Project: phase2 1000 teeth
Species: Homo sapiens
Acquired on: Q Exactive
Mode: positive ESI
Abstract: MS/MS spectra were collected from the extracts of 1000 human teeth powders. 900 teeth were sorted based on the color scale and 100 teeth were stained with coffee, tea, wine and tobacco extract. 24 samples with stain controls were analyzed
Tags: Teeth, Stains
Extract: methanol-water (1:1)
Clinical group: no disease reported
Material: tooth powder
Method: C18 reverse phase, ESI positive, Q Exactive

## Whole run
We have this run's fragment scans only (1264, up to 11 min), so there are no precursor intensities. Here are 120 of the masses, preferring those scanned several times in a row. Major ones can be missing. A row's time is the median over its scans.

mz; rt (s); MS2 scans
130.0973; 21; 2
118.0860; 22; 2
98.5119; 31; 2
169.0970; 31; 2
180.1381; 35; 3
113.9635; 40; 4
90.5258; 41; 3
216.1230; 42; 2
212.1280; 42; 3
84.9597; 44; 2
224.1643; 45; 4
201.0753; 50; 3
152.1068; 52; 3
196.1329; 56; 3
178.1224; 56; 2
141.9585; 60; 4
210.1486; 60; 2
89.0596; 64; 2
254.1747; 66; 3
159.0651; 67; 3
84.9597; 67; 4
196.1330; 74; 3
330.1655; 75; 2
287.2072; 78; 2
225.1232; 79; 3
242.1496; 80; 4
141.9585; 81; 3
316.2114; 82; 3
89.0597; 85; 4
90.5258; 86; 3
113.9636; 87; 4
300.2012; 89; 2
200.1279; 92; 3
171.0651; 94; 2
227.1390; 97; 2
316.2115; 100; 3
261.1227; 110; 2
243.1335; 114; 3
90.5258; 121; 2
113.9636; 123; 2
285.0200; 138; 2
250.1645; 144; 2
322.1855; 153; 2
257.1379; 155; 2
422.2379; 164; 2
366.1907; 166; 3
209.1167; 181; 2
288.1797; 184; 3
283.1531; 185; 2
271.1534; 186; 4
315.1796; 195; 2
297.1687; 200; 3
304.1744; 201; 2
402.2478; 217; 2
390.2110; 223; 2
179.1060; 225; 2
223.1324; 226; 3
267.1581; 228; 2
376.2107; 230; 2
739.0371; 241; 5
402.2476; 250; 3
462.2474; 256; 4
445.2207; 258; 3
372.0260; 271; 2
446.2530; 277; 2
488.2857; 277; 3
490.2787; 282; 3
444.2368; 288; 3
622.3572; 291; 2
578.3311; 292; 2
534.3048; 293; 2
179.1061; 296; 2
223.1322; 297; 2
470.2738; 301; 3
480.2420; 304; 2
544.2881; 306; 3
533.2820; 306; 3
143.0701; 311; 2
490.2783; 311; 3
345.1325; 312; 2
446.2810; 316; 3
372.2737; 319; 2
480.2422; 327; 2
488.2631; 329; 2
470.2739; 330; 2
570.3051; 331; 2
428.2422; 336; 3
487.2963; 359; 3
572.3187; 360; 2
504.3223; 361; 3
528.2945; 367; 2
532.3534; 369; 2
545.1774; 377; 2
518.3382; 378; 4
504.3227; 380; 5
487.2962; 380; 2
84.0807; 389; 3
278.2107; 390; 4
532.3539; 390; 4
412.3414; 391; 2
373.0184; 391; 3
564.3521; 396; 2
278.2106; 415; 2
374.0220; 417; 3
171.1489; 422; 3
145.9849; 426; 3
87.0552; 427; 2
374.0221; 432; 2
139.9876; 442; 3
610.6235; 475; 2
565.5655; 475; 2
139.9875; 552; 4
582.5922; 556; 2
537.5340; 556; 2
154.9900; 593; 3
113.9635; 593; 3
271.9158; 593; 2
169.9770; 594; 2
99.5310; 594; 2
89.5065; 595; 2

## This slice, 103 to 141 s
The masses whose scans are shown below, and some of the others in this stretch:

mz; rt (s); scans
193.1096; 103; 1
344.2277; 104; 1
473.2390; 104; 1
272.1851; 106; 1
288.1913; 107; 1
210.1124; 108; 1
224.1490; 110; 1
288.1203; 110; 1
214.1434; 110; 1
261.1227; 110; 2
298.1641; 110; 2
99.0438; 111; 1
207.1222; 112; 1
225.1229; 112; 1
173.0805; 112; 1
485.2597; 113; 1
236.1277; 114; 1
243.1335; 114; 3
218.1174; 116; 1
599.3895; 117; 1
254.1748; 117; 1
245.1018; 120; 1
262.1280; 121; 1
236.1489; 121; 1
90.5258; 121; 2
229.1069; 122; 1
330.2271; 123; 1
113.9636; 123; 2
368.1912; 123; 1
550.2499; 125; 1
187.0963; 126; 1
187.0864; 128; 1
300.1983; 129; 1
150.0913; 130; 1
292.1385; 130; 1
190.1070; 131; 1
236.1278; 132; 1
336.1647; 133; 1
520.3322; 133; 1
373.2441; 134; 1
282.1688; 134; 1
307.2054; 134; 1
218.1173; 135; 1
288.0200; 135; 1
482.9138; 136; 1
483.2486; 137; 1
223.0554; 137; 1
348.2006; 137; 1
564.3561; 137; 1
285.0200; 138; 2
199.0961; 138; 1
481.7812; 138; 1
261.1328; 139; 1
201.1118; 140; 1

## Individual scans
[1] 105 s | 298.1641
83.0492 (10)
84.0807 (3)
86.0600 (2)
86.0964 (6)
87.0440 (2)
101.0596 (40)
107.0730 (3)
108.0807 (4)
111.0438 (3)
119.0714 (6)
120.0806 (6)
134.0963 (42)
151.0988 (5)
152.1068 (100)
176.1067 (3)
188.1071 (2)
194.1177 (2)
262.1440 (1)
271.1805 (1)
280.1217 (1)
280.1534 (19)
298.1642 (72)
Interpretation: C15H24NO5+; most likely C15H23NO5 as [M+H]+. No structure assigned.
Peak formulas, by exact mass:
298.1642 C15H24NO5+ precursor
280.1534 C15H22NO4+ loss of H2O
152.1068 C9H14NO+ loss of C6H10O4
134.0963 C9H12N+ loss of C6H12O5
120.0806 C8H10N+ loss of C7H14O5
108.0807 C7H10N+ loss of C8H14O5
101.0596 C5H9O2+ loss of C10H15NO3
86.0964 C5H12N+
83.0492 C5H7O+

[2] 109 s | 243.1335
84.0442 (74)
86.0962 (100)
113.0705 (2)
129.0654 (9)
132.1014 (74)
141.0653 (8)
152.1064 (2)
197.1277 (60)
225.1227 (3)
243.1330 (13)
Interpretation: The ion is C11H19N2O4+.
Peak formulas, by exact mass:
243.1330 C11H19N2O4+ precursor
197.1277 C10H17N2O2+ loss of CH2O2
141.0653 C6H9N2O2+ loss of C5H10O2
132.1014 C6H14NO2+ loss of C5H5NO2
129.0654 C5H9N2O2+ loss of C6H10O2
86.0962 C5H12N+ loss of C6H7NO4
84.0442 C4H6NO+ loss of C7H13NO3

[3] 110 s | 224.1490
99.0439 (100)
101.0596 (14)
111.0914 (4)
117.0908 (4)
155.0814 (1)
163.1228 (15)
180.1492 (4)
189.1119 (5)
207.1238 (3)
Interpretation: Tentative composition C9H22NO5+.
Peak formulas, by exact mass:
189.1119 C9H17O4+ loss of H2O + NH3
101.0596 C5H9O2+
99.0439 C5H7O2+

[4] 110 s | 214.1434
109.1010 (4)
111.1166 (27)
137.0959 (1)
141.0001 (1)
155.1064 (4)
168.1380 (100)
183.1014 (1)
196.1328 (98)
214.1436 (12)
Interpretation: C11H20NO3+; most likely C11H19NO3 as [M+H]+. No structure assigned.
Structure candidates for C11H19NO3 [M+H]+, most likely first:
CNC(=O)C1CCC(C)(C(=O)O)C1(C)C, p=10%
CNC(=O)C1(C)CCC(C(=O)O)C1(C)C, p=4%
none of these, p=86%
Peak formulas, by exact mass:
214.1436 C11H20NO3+ precursor
196.1328 C11H18NO2+ loss of H2O
168.1380 C10H18NO+ loss of CH2O2
111.1166 C8H15+ loss of C3H5NO3
109.1010 C8H13+ loss of C3H7NO3

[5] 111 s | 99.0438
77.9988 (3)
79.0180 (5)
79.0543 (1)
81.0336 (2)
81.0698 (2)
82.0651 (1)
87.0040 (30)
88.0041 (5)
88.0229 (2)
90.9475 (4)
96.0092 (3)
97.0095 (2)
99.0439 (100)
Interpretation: Tentative composition C5H7O2+. May be an in-source fragment.

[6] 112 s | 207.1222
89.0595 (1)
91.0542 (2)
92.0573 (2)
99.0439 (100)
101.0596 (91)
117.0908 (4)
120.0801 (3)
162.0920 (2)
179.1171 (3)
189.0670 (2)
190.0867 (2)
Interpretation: C9H19O5+; most likely C9H18O5 as [M+H]+. No structure assigned.
Peak formulas, by exact mass:
101.0596 C5H9O2+ loss of C4H10O3
99.0439 C5H7O2+

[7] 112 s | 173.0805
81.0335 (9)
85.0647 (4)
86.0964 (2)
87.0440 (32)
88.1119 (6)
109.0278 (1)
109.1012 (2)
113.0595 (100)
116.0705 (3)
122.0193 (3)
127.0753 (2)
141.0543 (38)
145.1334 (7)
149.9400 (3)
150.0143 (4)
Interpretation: The ion is C8H13O4+.
Peak formulas, by exact mass:
141.0543 C7H9O3+ loss of CH4O
113.0595 C6H9O2+ loss of C2H4O2
87.0440 C4H7O2+ loss of C4H6O2
81.0335 C5H5O+ loss of C3H8O3

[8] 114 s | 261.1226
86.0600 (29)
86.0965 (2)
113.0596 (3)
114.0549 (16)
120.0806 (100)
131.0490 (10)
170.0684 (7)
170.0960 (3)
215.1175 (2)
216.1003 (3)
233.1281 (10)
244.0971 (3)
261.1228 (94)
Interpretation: Level 3: C14H16N2O3 | [M+H]+ | cyclo(Phe-4-Hyp) or isomer | O=C1NC(Cc2ccccc2)C(=O)N2CC(O)CC12.
Peak formulas, by exact mass:
261.1228 C14H17N2O3+ precursor
233.1281 C13H17N2O2+ loss of CO
215.1175 C13H15N2O+ loss of CH2O2
131.0490 C9H7O+ loss of C5H10N2O2
120.0806 C8H10N+ loss of C6H7NO3
114.0549 C5H8NO2+ loss of C9H9NO

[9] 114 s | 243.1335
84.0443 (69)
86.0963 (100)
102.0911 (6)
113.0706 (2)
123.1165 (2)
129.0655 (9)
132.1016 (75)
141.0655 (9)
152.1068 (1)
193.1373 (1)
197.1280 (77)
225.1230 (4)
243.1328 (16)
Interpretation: The ion is C11H19N2O4+.
Peak formulas, by exact mass:
243.1328 C11H19N2O4+ precursor
197.1280 C10H17N2O2+ loss of CH2O2
141.0655 C6H9N2O2+ loss of C5H10O2
132.1016 C6H14NO2+ loss of C5H5NO2
129.0655 C5H9N2O2+ loss of C6H10O2
102.0911 C5H12NO+ loss of C6H7NO3
86.0963 C5H12N+ loss of C6H7NO4
84.0443 C4H6NO+ loss of C7H13NO3

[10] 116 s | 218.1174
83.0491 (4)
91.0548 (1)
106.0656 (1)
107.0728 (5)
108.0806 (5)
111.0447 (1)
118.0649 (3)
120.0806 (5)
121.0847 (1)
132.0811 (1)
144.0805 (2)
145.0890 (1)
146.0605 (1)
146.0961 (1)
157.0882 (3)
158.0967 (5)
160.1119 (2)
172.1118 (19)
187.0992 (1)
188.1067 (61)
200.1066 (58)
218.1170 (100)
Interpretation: The ion is C13H16NO2+.
Peak formulas, by exact mass:
218.1170 C13H16NO2+ precursor
200.1066 C13H14NO+ loss of H2O
188.1067 C12H14NO+ loss of CH2O
172.1118 C12H14N+ loss of CH2O2
158.0967 C11H12N+ loss of C2H4O2
120.0806 C8H10N+ loss of C5H6O2
118.0649 C8H8N+ loss of C5H8O2
108.0806 C7H10N+ loss of C6H6O2
83.0491 C5H7O+ loss of C8H9NO

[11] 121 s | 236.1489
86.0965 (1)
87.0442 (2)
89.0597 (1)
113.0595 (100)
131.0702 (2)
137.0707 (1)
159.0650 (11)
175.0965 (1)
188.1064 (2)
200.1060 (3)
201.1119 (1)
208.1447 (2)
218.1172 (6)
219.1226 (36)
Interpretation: The ion is C10H22NO5+.
Peak formulas, by exact mass:
219.1226 C10H19O5+ loss of NH3
159.0650 C7H11O4+
113.0595 C6H9O2+

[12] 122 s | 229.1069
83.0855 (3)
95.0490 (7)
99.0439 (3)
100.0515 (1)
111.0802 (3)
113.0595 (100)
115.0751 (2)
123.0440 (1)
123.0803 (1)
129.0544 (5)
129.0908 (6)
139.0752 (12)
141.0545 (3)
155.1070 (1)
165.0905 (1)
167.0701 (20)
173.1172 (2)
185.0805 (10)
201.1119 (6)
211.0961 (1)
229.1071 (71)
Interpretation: The ion is C11H17O5+.
Peak formulas, by exact mass:
229.1071 C11H17O5+ precursor
201.1119 C10H17O4+ loss of CO
185.0805 C9H13O4+ loss of C2H4O
167.0701 C9H11O3+ loss of C2H6O2
139.0752 C8H11O2+ loss of C3H6O3
129.0908 C7H13O2+ loss of C4H4O3
129.0544 C6H9O3+ loss of C5H8O2
113.0595 C6H9O2+ loss of C5H8O3
95.0490 C6H7O+ loss of C5H10O4

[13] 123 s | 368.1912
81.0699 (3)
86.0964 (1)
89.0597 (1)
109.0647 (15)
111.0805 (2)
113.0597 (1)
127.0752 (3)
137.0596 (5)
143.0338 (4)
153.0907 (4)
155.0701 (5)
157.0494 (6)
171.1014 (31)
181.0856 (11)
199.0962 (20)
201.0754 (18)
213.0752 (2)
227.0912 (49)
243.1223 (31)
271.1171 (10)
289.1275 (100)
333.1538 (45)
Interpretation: C15H30NO9+; most likely C15H26O9 as [M+NH4]+. No structure assigned.
Peak formulas, by exact mass:
333.1538 C15H25O8+ loss of H2O + NH3
289.1275 C13H21O7+
271.1171 C13H19O6+
243.1223 C12H19O5+
201.0754 C9H13O5+
199.0962 C10H15O4+
181.0856 C10H13O3+
171.1014 C9H15O3+ loss of C6H15NO6
157.0494 C7H9O4+
155.0701 C8H11O3+
137.0596 C8H9O2+
109.0647 C7H9O+

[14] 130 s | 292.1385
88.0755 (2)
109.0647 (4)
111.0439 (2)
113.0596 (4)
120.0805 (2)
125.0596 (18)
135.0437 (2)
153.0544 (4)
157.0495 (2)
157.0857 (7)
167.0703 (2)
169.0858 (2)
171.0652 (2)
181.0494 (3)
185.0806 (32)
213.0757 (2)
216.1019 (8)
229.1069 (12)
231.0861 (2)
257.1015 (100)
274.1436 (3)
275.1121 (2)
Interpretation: C12H22NO7+; most likely C12H18O7 as [M+NH4]+. No structure assigned.
Peak formulas, by exact mass:
257.1015 C12H17O6+ loss of H2O + NH3
229.1069 C11H17O5+ loss of CH5NO2
185.0806 C9H13O4+ loss of C3H9NO3
157.0857 C8H13O3+ loss of C4H9NO4
153.0544 C8H9O3+
125.0596 C7H9O2+ loss of C5H13NO5

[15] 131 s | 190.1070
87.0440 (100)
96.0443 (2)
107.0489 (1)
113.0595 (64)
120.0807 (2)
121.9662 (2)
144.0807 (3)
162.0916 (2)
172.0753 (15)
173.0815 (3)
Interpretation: The ion is C8H16NO4+.
Peak formulas, by exact mass:
113.0595 C6H9O2+ loss of C2H7NO2
87.0440 C4H7O2+ loss of C4H9NO2

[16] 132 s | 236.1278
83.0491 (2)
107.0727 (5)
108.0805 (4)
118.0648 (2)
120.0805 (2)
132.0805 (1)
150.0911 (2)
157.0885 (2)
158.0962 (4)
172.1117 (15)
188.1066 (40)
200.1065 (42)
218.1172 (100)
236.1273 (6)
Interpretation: C13H18NO3+; most likely C13H17NO3 as [M+H]+. No structure assigned.
Peak formulas, by exact mass:
236.1273 C13H18NO3+ precursor
218.1172 C13H16NO2+ loss of H2O
200.1065 C13H14NO+ loss of 2 H2O
188.1066 C12H14NO+ loss of CH4O2
172.1117 C12H14N+ loss of CH2O2 + H2O

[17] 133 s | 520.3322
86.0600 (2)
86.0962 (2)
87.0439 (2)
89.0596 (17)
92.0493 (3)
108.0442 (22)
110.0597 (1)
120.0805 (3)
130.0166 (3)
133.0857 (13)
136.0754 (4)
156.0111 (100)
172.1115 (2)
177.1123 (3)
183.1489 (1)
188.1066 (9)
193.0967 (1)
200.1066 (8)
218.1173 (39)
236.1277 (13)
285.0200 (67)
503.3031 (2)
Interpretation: The ion is C22H50NO12+. A better scan would help confirm this.

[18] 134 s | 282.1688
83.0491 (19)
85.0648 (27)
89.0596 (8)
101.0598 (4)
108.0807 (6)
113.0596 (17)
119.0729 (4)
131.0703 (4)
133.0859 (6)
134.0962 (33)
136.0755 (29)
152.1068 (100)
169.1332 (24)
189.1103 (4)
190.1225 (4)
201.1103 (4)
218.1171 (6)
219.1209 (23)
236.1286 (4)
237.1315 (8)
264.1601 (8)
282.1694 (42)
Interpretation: Tentative composition C15H24NO4+.
Peak formulas, by exact mass:
282.1694 C15H24NO4+ precursor
218.1171 C13H16NO2+
152.1068 C9H14NO+ loss of C6H10O3
136.0755 C8H10NO+ loss of C7H14O3
134.0962 C9H12N+ loss of C6H12O4
131.0703 C6H11O3+ loss of C9H13NO
113.0596 C6H9O2+ loss of C9H15NO2
108.0807 C7H10N+ loss of C8H14O4
85.0648 C5H9O+ loss of C10H15NO3
83.0491 C5H7O+ loss of C10H17NO3

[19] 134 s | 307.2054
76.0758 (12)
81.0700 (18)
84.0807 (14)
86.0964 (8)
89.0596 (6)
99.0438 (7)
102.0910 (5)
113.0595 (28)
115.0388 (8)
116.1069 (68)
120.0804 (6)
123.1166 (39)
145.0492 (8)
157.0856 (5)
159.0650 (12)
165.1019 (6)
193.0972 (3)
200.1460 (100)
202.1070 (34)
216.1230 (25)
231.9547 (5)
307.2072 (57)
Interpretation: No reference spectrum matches. Formula: undetermined. Fragments with one fitting formula: 123.1166 C9H15+, 116.1069 C6H14NO+, 102.0910 C5H12NO+, 99.0438 C5H7O2+, 89.0596 C4H9O2+, 86.0964 C5H12N+, 84.0807 C5H10N+, 81.0700 C6H9+, 76.0758 C3H10NO+.

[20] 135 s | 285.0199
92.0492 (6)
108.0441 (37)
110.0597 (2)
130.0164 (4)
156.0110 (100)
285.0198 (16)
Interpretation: [M+H]+, C10H9ClN4O2S, Nc1ccc(S(=O)(=O)Nc2ccc(Cl)nn2)cc1, Sulfachloropyridazine [level 2].
Peak formulas, by exact mass:
285.0198 C10H10ClN4O2S+ precursor
156.0110 C6H6NO2S+ (piece *S(=O)(=O)c1ccc(N)cc1)
130.0164 C4H5ClN3+ (piece *Nc1ccc(Cl)nn1)
110.0597 C6H8NO+ loss of C4H2ClN3OS
108.0441 C6H6NO+ loss of C4H4ClN3OS
92.0492 C6H6N+ (piece *c1ccc(N)cc1)

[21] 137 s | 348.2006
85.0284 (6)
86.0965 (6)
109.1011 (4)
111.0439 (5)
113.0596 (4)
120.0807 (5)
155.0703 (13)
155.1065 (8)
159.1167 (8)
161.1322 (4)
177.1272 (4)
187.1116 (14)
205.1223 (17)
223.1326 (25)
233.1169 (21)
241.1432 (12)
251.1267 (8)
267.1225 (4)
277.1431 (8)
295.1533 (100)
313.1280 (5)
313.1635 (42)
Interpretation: C16H30NO7+; most likely C16H26O7 as [M+NH4]+. No structure assigned.
Peak formulas, by exact mass:
313.1635 C16H25O6+ loss of H2O + NH3
295.1533 C16H23O5+ loss of 2 H2O + NH3
277.1431 C16H21O4+
267.1225 C14H19O5+
251.1267 C14H19O4+
241.1432 C13H21O4+ loss of C3H9NO3
233.1169 C14H17O3+
223.1326 C13H19O3+
205.1223 C13H17O2+
187.1116 C13H15O+
161.1322 C12H17+
159.1167 C12H15+
155.1065 C9H15O2+ loss of C7H15NO5
155.0703 C8H11O3+ loss of C8H19NO4
113.0596 C6H9O2+
111.0439 C6H7O2+
109.1011 C8H13+
85.0284 C4H5O2+

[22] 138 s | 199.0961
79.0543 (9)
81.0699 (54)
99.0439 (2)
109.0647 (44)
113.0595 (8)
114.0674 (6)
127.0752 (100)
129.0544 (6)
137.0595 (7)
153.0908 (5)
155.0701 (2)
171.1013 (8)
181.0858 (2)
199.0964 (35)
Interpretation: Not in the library, but it fragments like 3,4-dimethoxy-5-hydroxybenzaldehyde (COC(=CO)C(=CCC=O)OC) offset by +26.0157 = +C2H2. So [M+H]+ of C10H14O4. The scaffold is a hypothesis.
Peak formulas, by exact mass:
199.0964 C10H15O4+ precursor
181.0858 C10H13O3+ loss of H2O
155.0701 C8H11O3+ loss of C2H4O
137.0595 C8H9O2+ loss of C2H6O2
127.0752 C7H11O2+ loss of C3H4O2
113.0595 C6H9O2+ loss of C4H6O2
109.0647 C7H9O+ loss of C3H6O3
99.0439 C5H7O2+ loss of C5H8O2
81.0699 C6H9+ loss of C4H6O4

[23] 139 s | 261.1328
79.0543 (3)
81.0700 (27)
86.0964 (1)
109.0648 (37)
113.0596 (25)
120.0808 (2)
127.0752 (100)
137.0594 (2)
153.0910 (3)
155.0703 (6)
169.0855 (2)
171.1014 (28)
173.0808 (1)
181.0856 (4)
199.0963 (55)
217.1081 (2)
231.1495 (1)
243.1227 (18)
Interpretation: C12H21O6+; most likely C12H20O6 as [M+H]+. No structure assigned.
Peak formulas, by exact mass:
243.1227 C12H19O5+ loss of H2O
199.0963 C10H15O4+ loss of C2H6O2
171.1014 C9H15O3+ loss of C3H6O3
155.0703 C8H11O3+ loss of C4H10O3
127.0752 C7H11O2+ loss of C5H10O4
113.0596 C6H9O2+ loss of C6H12O4
109.0648 C7H9O+ loss of C5H12O5
81.0700 C6H9+ loss of C6H12O6

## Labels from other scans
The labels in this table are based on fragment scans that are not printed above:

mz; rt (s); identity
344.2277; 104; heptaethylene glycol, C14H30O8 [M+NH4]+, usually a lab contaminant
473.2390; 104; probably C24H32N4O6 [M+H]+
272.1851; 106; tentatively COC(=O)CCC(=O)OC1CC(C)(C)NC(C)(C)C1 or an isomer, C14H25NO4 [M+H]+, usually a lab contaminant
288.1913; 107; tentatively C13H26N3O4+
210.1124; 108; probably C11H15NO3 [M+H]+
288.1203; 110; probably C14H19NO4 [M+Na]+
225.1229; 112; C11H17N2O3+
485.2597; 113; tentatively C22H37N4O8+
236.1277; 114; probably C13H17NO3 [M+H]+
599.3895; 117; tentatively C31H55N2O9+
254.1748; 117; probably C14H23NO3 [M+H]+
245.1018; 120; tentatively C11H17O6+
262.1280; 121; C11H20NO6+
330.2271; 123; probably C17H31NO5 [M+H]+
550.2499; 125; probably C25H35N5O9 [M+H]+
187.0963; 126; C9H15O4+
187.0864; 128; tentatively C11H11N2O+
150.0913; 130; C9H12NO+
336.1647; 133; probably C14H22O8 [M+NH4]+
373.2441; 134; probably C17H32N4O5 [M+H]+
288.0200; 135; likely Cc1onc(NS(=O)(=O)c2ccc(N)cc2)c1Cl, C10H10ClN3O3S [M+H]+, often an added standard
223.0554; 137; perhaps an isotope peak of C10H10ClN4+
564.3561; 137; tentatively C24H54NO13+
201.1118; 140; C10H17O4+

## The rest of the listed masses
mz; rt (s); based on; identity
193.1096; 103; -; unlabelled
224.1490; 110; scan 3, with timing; probably [M+NH4]+ of the molecule that gives 207.1222 (C9H18O5)
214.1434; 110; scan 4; probably C11H19NO3 [M+H]+
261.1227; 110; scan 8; tentatively cyclo(Phe-4-Hyp) or an isomer, C14H16N2O3 [M+H]+
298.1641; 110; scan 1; probably C15H23NO5 [M+H]+
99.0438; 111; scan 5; tentatively C5H7O2+
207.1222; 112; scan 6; probably C9H18O5 [M+H]+
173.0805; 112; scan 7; C8H13O4+
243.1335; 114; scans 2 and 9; C11H19N2O4+
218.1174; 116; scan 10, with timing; probably [M+H-H2O]+ of the molecule that gives 236.1277 (C13H17NO3)
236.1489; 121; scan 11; C10H22NO5+
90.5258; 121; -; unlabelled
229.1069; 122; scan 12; C11H17O5+
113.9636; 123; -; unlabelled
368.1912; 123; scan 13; probably C15H26O9 [M+NH4]+
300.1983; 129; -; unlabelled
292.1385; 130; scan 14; probably C12H18O7 [M+NH4]+
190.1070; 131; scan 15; C8H16NO4+
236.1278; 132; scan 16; probably C13H17NO3 [M+H]+
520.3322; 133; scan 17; probably C22H50NO12+
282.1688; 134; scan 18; tentatively C15H24NO4+
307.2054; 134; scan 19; unlabelled
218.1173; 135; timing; probably [M+H-H2O]+ of the molecule that gives 236.1278 (C13H17NO3)
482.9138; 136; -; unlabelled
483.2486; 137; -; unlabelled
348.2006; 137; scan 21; probably C16H26O7 [M+NH4]+
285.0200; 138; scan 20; putatively Sulfachloropyridazine, C10H9ClN4O2S [M+H]+, often an added standard
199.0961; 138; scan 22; probably C10H14O4 [M+H]+
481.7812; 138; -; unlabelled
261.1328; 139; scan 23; probably C12H20O6 [M+H]+

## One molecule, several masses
- At 112 s, 2 masses probably come from one molecule, C9H18O5: 207.1222 [M+H]+ and 224.1490 [M+NH4]+.
- At 114 s, 2 masses probably come from one molecule, C13H17NO3: 236.1277 [M+H]+ and 218.1174 [M+H-H2O]+.
- At 132 s, 2 masses probably come from one molecule, C13H17NO3: 236.1278 [M+H]+ and 218.1173 [M+H-H2O]+.